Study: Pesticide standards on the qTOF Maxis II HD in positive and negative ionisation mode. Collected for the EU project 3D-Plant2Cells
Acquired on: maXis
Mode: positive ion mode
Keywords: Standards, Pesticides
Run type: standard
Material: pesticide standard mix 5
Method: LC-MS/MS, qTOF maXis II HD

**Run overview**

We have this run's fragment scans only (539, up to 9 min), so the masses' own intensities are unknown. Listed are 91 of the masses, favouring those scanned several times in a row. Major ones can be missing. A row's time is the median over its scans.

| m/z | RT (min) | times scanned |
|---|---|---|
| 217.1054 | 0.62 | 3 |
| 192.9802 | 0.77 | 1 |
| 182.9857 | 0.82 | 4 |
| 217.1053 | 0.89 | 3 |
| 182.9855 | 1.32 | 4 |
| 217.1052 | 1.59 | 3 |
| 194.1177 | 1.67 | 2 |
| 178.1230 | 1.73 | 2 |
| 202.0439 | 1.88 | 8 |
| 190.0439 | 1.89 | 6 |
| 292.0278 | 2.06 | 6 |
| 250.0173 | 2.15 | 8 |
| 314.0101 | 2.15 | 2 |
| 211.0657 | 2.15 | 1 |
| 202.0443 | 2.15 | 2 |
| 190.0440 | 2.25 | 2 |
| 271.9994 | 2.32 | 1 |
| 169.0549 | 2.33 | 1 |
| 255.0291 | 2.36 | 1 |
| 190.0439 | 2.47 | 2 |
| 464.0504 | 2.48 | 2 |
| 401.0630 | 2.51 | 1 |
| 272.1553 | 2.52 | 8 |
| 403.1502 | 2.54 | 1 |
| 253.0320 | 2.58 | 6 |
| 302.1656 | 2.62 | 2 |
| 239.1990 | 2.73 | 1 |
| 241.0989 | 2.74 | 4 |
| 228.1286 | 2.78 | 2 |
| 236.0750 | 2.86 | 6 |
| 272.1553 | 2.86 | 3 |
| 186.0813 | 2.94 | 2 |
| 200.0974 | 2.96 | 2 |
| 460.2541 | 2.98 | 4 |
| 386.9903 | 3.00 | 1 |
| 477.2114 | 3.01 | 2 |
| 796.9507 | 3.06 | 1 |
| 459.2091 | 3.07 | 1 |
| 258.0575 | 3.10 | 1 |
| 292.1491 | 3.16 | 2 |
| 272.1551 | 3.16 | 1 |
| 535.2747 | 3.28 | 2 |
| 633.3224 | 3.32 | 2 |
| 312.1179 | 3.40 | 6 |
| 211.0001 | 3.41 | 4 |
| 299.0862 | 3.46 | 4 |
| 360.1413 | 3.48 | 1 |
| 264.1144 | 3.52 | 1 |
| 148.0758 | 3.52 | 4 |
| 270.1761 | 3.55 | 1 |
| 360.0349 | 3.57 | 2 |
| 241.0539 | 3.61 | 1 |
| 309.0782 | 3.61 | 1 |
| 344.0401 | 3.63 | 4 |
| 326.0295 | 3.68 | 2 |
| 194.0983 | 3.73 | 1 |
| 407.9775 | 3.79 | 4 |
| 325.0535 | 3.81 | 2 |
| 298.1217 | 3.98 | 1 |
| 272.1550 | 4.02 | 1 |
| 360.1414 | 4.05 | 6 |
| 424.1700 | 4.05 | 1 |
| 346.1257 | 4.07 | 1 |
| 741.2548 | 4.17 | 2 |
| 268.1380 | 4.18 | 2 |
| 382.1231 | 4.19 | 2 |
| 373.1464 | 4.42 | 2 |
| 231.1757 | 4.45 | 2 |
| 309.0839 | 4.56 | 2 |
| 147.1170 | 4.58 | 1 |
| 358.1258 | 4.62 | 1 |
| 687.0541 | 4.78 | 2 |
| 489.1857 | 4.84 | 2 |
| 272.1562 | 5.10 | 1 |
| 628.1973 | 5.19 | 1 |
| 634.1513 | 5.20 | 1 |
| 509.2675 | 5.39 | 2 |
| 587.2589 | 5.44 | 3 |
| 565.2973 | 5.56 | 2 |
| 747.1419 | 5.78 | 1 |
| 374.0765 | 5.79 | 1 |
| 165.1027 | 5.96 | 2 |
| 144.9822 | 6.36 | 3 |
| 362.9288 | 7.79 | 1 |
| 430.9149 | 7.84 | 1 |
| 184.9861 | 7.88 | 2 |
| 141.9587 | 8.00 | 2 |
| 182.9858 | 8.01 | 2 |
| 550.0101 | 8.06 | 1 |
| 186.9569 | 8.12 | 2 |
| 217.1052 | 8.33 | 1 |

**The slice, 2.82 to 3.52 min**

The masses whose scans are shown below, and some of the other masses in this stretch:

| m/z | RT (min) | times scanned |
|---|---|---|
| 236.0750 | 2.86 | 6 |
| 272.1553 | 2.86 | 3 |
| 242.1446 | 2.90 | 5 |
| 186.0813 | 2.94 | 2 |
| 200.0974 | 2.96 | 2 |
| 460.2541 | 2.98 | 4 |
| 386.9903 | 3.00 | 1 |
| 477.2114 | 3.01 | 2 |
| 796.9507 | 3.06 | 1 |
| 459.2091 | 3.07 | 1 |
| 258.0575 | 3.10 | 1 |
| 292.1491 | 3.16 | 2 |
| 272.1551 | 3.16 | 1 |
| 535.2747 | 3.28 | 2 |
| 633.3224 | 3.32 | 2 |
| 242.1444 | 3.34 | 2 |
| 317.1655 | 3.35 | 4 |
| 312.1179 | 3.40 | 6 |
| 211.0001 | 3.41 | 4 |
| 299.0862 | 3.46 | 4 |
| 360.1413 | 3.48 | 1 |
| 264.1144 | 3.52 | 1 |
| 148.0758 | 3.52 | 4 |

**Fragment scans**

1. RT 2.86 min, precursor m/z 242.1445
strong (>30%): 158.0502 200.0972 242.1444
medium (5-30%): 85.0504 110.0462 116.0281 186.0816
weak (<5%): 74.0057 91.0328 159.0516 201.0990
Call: The precursor loses C3H6 (propene) to 200.0972. [M+H]+, C10H19N5S, CSc1nc(NC(C)C)nc(NC(C)C)n1, Prometryn [level 2]

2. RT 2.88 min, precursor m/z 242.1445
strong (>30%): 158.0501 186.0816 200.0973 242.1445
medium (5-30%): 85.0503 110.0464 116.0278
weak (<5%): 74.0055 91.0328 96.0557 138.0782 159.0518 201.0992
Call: Composition C10H20N5S+; not identified further. Class: Triazines.

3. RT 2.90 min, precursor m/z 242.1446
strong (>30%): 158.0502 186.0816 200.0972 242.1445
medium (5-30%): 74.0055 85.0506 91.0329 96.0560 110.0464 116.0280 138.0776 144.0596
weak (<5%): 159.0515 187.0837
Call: Composition C10H20N5S+; not identified further.

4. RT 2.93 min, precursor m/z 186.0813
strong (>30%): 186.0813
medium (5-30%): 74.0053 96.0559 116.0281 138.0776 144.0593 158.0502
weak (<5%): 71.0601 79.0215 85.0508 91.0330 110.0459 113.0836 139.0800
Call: Losses from the precursor: C2H4 to 158.0502, CH4S to 138.0776. Tentatively 2-N-ethyl-6-methylsulfanyl-1,3,5-triazine-2,4-diamine, CCNc1nc(N)nc(SC)n1 (C6H11N5S, [M+H]+). Class: Triazines.
Structure candidates for C6H11N5S [M+H]+, most likely first: 2-N-ethyl-6-methylsulfanyl-1,3,5-triazine-2,4-diamine, CCNc1nc(N)nc(SC)n1: 65% | not listed: 35%

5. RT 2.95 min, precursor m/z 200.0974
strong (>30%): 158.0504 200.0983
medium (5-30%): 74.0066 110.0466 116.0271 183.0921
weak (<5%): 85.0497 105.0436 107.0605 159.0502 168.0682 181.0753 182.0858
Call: Losses from the precursor: C3H6 to 158.0504.

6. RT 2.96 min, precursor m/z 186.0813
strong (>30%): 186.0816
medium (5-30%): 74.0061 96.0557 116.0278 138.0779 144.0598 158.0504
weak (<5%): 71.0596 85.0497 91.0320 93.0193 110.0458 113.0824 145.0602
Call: Losses from the precursor: C2H4 to 158.0504, CH4S to 138.0779. Tentatively 2-N-ethyl-6-methylsulfanyl-1,3,5-triazine-2,4-diamine, CCNc1nc(N)nc(SC)n1 (C6H11N5S, [M+H]+). Class: Triazines.
Structure candidates for C6H11N5S [M+H]+, most likely first: 2-N-ethyl-6-methylsulfanyl-1,3,5-triazine-2,4-diamine, CCNc1nc(N)nc(SC)n1: 65% | not listed: 35%

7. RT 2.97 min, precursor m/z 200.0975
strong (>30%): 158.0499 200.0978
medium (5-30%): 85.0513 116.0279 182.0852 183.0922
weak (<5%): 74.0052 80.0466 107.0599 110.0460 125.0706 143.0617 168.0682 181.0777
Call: Fragment formulas: 116.0279 C3H6N3S+, 74.0052 C2H4NS+. C7H14N5S+; most likely C7H13N5S as [M+H]+. No structure assigned.
Structure candidates for C7H13N5S [M+H]+, most likely first: 6-methylsulfanyl-2-N-propan-2-yl-1,3,5-triazine-2,4-diamine, CSc1nc(N)nc(NC(C)C)n1: 49% | not listed: 51%

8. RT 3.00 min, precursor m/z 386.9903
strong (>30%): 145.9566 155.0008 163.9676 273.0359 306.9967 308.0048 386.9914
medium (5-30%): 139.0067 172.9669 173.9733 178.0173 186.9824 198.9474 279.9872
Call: Putatively Sulfentrazone (C11H10Cl2F2N4O3S, [M+H]+): Cc1nn(-c2cc(NS(C)(=O)=O)c(Cl)cc2Cl)c(=O)n1C(F)F

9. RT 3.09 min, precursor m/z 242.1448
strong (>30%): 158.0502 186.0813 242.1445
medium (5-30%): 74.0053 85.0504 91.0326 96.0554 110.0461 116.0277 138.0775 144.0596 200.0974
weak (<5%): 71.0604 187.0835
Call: Composition C10H20N5S+; not identified further. Class: Triazines.

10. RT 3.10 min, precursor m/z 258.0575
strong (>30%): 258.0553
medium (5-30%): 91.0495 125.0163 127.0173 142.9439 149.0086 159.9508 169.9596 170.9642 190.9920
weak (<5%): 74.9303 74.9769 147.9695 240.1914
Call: Composition C12H13NNaO2S+; not identified further. Another ion of the same compound would help confirm this.

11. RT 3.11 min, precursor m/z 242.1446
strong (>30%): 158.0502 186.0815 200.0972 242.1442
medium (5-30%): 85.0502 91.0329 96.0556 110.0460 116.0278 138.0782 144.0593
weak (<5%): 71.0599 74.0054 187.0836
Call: Composition C10H20N5S+; not identified further.

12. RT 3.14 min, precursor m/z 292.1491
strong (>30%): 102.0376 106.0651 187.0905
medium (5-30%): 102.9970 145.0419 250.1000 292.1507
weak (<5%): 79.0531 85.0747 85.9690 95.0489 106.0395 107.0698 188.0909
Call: [M+H]+ of C15H21N3OS, probably CC(C)N=C1SCN(c2ccccc2)C(=O)N1C(C)C. Class: Azolidines.
Structure candidates for C15H21N3OS [M+H]+, most likely first: CC(C)N=C1SCN(c2ccccc2)C(=O)N1C(C)C: 74% | not listed: 26%

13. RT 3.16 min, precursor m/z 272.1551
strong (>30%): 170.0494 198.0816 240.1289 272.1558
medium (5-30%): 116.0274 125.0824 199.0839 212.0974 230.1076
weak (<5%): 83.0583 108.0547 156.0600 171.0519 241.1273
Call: Fragments: 240.1289 C10H18N5S+, 230.1076 C8H16N5OS+, 212.0974 C8H14N5S+, 198.0816 C7H12N5S+, 170.0494 C5H8N5S+, 125.0824 C5H9N4+. Methoprotryne, C11H21N5OS, [M+H]+, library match (level 2). SMILES COCCCNc1nc(NC(C)C)nc(SC)n1. Class: Organoheterocyclic compounds / Triazines.

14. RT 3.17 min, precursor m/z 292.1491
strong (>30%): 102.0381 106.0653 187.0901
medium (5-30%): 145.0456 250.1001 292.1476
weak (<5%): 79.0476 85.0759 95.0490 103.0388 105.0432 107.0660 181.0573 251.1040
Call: [M+H]+ of C15H21N3OS, probably CC(C)N=C1SCN(c2ccccc2)C(=O)N1C(C)C. Class: Azolidines.
Structure candidates for C15H21N3OS [M+H]+, most likely first: CC(C)N=C1SCN(c2ccccc2)C(=O)N1C(C)C: 74% | not listed: 26%

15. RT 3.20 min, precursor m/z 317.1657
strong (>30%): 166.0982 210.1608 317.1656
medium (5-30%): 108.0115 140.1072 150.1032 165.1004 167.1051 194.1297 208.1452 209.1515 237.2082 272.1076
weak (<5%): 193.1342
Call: Peaks explained: 272.1076 C11H18N3O3S+, 210.1608 C11H20N3O+, 166.0982 C8H12N3O+. [M+H]+, C13H24N4O3S, c1(NCC)nc(C)c(CCCC)c(OS(=O)(=O)N(C)C)n1, Bupirimate [level 2]. Class: Organic nitrogen compounds / Organonitrogen compounds.

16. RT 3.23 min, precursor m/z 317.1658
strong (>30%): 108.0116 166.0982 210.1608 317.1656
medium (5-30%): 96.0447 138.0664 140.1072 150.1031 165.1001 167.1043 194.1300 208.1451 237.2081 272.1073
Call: [M+H]+ of Bupirimate (C13H24N4O3S); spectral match. CCCCc1c(C)nc(NCC)nc1OS(=O)(=O)N(C)C

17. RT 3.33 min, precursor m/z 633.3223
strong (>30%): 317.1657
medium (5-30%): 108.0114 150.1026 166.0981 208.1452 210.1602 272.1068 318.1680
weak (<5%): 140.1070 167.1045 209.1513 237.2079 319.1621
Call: Possibly a dimer of the ion at 317.1657. Small ions: 166.0981 C8H12N3O+, 150.1026 C8H12N3+.

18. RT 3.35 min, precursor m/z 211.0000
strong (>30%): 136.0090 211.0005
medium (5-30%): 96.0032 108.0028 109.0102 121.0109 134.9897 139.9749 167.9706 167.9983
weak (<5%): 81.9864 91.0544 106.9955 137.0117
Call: Peaks explained: 121.0109 C7H5S+, 109.0102 C6H5S+. Level 2: C8H6N2OS2 | [M+H]+ | c1ccc2nnsc2c1C(=O)SC. Belongs to Organoheterocyclic compounds / Benzothiadiazoles.

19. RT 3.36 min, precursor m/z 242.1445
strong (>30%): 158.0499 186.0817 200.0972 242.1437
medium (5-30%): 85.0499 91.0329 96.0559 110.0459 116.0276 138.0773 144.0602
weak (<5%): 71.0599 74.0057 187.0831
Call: Losses from the precursor: C3H6 to 200.0972, C4H8 to 186.0817. Peaks explained: 200.0972 C7H14N5S+, 186.0817 C6H12N5S+. Tentatively Terbutryn, CCNc1nc(NC(C)(C)C)nc(SC)n1 (C10H19N5S, [M+H]+). Class: Triazines.
Structure candidates for C10H19N5S [M+H]+, most likely first: Terbutryn, CCNc1nc(NC(C)(C)C)nc(SC)n1: 69% | Prometryn, CSc1nc(NC(C)C)nc(NC(C)C)n1: 19% | not listed: 12%

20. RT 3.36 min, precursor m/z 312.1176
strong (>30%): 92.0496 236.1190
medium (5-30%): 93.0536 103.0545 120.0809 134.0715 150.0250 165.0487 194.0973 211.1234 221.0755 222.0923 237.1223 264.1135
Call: Level 2: Fenamidone | C17H17N3OS | [M+H]+ | CSC1=NC(C)(c2ccccc2)C(=O)N1Nc1ccccc1. (Carboxylic acids and derivatives)

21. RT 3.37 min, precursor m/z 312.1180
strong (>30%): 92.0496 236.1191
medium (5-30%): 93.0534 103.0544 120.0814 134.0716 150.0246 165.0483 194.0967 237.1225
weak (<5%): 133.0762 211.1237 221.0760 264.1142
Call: Assigned product ions: 236.1191 C15H14N3+, 134.0716 C7H8N3+, 103.0544 C8H7+, 92.0496 C6H6N+. Putatively Fenamidone (C17H17N3OS, [M+H]+): CSC1=NC(C)(c2ccccc2)C(=O)N1Nc1ccccc1. (Organic acids and derivatives > Carboxylic acids and derivatives)

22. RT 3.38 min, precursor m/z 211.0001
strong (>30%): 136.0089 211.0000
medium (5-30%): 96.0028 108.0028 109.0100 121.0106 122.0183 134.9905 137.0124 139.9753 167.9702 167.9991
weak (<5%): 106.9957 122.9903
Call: Peaks explained: 121.0106 C7H5S+, 109.0100 C6H5S+. C8H6N2OS2, [M+H]+, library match (level 2). SMILES CSC(=O)c1cccc2nnsc12

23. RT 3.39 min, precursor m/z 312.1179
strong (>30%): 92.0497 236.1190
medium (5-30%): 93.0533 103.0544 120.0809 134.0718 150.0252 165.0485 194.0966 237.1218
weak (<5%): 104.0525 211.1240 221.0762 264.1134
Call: Fragments: 236.1190 C15H14N3+, 165.0485 C8H9N2S+, 134.0718 C7H8N3+, 120.0809 C8H10N+, 103.0544 C8H7+, 92.0497 C6H6N+. Putatively Fenamidone (C17H17N3OS, [M+H]+): CSC1=NC(C)(c2ccccc2)C(=O)N1Nc1ccccc1. (Organic acids and derivatives / Carboxylic acids and derivatives)

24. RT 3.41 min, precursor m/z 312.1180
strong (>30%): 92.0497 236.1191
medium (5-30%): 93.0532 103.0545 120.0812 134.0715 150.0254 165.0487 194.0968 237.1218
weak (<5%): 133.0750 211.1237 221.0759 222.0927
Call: [M+H]+ of Fenamidone (C17H17N3OS); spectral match. CSC1=NC(C)(c2ccccc2)C(=O)N1Nc1ccccc1

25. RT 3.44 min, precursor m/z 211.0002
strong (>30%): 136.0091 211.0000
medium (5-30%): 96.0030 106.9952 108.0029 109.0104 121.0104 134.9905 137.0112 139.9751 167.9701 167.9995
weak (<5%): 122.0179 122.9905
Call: Level 2: C8H6N2OS2 | [M+H]+ | CSC(=O)c1cccc2nnsc12

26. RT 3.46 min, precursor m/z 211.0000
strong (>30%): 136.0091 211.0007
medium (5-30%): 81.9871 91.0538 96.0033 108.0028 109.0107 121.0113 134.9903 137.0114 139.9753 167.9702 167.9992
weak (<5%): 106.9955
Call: Assigned ions: 121.0113 C7H5S+, 109.0107 C6H5S+, 91.0538 C7H7+. C8H6N2OS2, [M+H]+, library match (level 2). SMILES CSC(=O)c1cccc2nnsc12

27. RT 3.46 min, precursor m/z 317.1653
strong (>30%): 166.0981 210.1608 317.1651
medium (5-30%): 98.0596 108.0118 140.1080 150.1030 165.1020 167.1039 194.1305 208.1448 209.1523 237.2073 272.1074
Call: Bupirimate, C13H24N4O3S, [M+H]+, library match (level 2). SMILES CCCCc1c(C)nc(NCC)nc1OS(=O)(=O)N(C)C. Class: Organic nitrogen compounds / Organonitrogen compounds.

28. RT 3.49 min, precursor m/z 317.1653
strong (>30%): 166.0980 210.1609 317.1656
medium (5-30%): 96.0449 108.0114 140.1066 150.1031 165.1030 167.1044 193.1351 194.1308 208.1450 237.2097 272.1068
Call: [M+H]+ of Bupirimate (C13H24N4O3S); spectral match. c1(OS(=O)(=O)N(C)C)nc(NCC)nc(C)c1CCCC

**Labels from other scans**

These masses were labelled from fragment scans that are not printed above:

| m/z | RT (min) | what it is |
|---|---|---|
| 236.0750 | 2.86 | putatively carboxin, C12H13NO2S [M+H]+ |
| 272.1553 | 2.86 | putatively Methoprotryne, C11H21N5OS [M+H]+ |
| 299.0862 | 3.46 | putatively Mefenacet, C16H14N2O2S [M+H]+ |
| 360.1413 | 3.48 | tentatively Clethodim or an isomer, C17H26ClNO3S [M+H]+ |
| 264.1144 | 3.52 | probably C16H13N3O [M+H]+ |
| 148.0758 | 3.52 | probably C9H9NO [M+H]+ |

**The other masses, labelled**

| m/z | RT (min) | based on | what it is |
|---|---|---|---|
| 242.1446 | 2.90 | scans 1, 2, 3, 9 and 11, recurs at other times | putatively Prometryn, C10H19N5S [M+H]+ (perhaps background, or a peak's tail) |
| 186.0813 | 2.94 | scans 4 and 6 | tentatively 2-N-ethyl-6-methylsulfanyl-1,3,5-triazine-2,4-diamine, C6H11N5S [M+H]+ |
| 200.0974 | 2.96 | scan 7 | probably C7H13N5S [M+H]+ |
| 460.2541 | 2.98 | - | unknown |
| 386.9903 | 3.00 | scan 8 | putatively Sulfentrazone, C11H10Cl2F2N4O3S [M+H]+ |
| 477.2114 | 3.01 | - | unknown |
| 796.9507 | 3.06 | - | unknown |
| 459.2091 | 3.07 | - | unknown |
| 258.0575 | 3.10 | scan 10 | probably C12H13NNaO2S+ |
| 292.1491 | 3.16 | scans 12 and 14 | likely CC(C)N=C1SCN(c2ccccc2)C(=O)N1C(C)C, C15H21N3OS [M+H]+ |
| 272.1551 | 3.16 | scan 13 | putatively Methoprotryne, C11H21N5OS [M+H]+ |
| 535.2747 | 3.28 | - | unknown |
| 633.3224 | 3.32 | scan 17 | unknown |
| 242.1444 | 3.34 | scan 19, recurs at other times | tentatively Terbutryn, C10H19N5S [M+H]+ (perhaps background, or a peak's tail) |
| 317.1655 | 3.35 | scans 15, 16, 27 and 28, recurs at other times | putatively Bupirimate, C13H24N4O3S [M+H]+ (perhaps background, or a peak's tail) |
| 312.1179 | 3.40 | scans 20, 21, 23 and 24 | putatively Fenamidone, C17H17N3OS [M+H]+ |
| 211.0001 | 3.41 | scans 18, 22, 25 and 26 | putatively CSC(=O)c1cccc2nnsc12, C8H6N2OS2 [M+H]+ |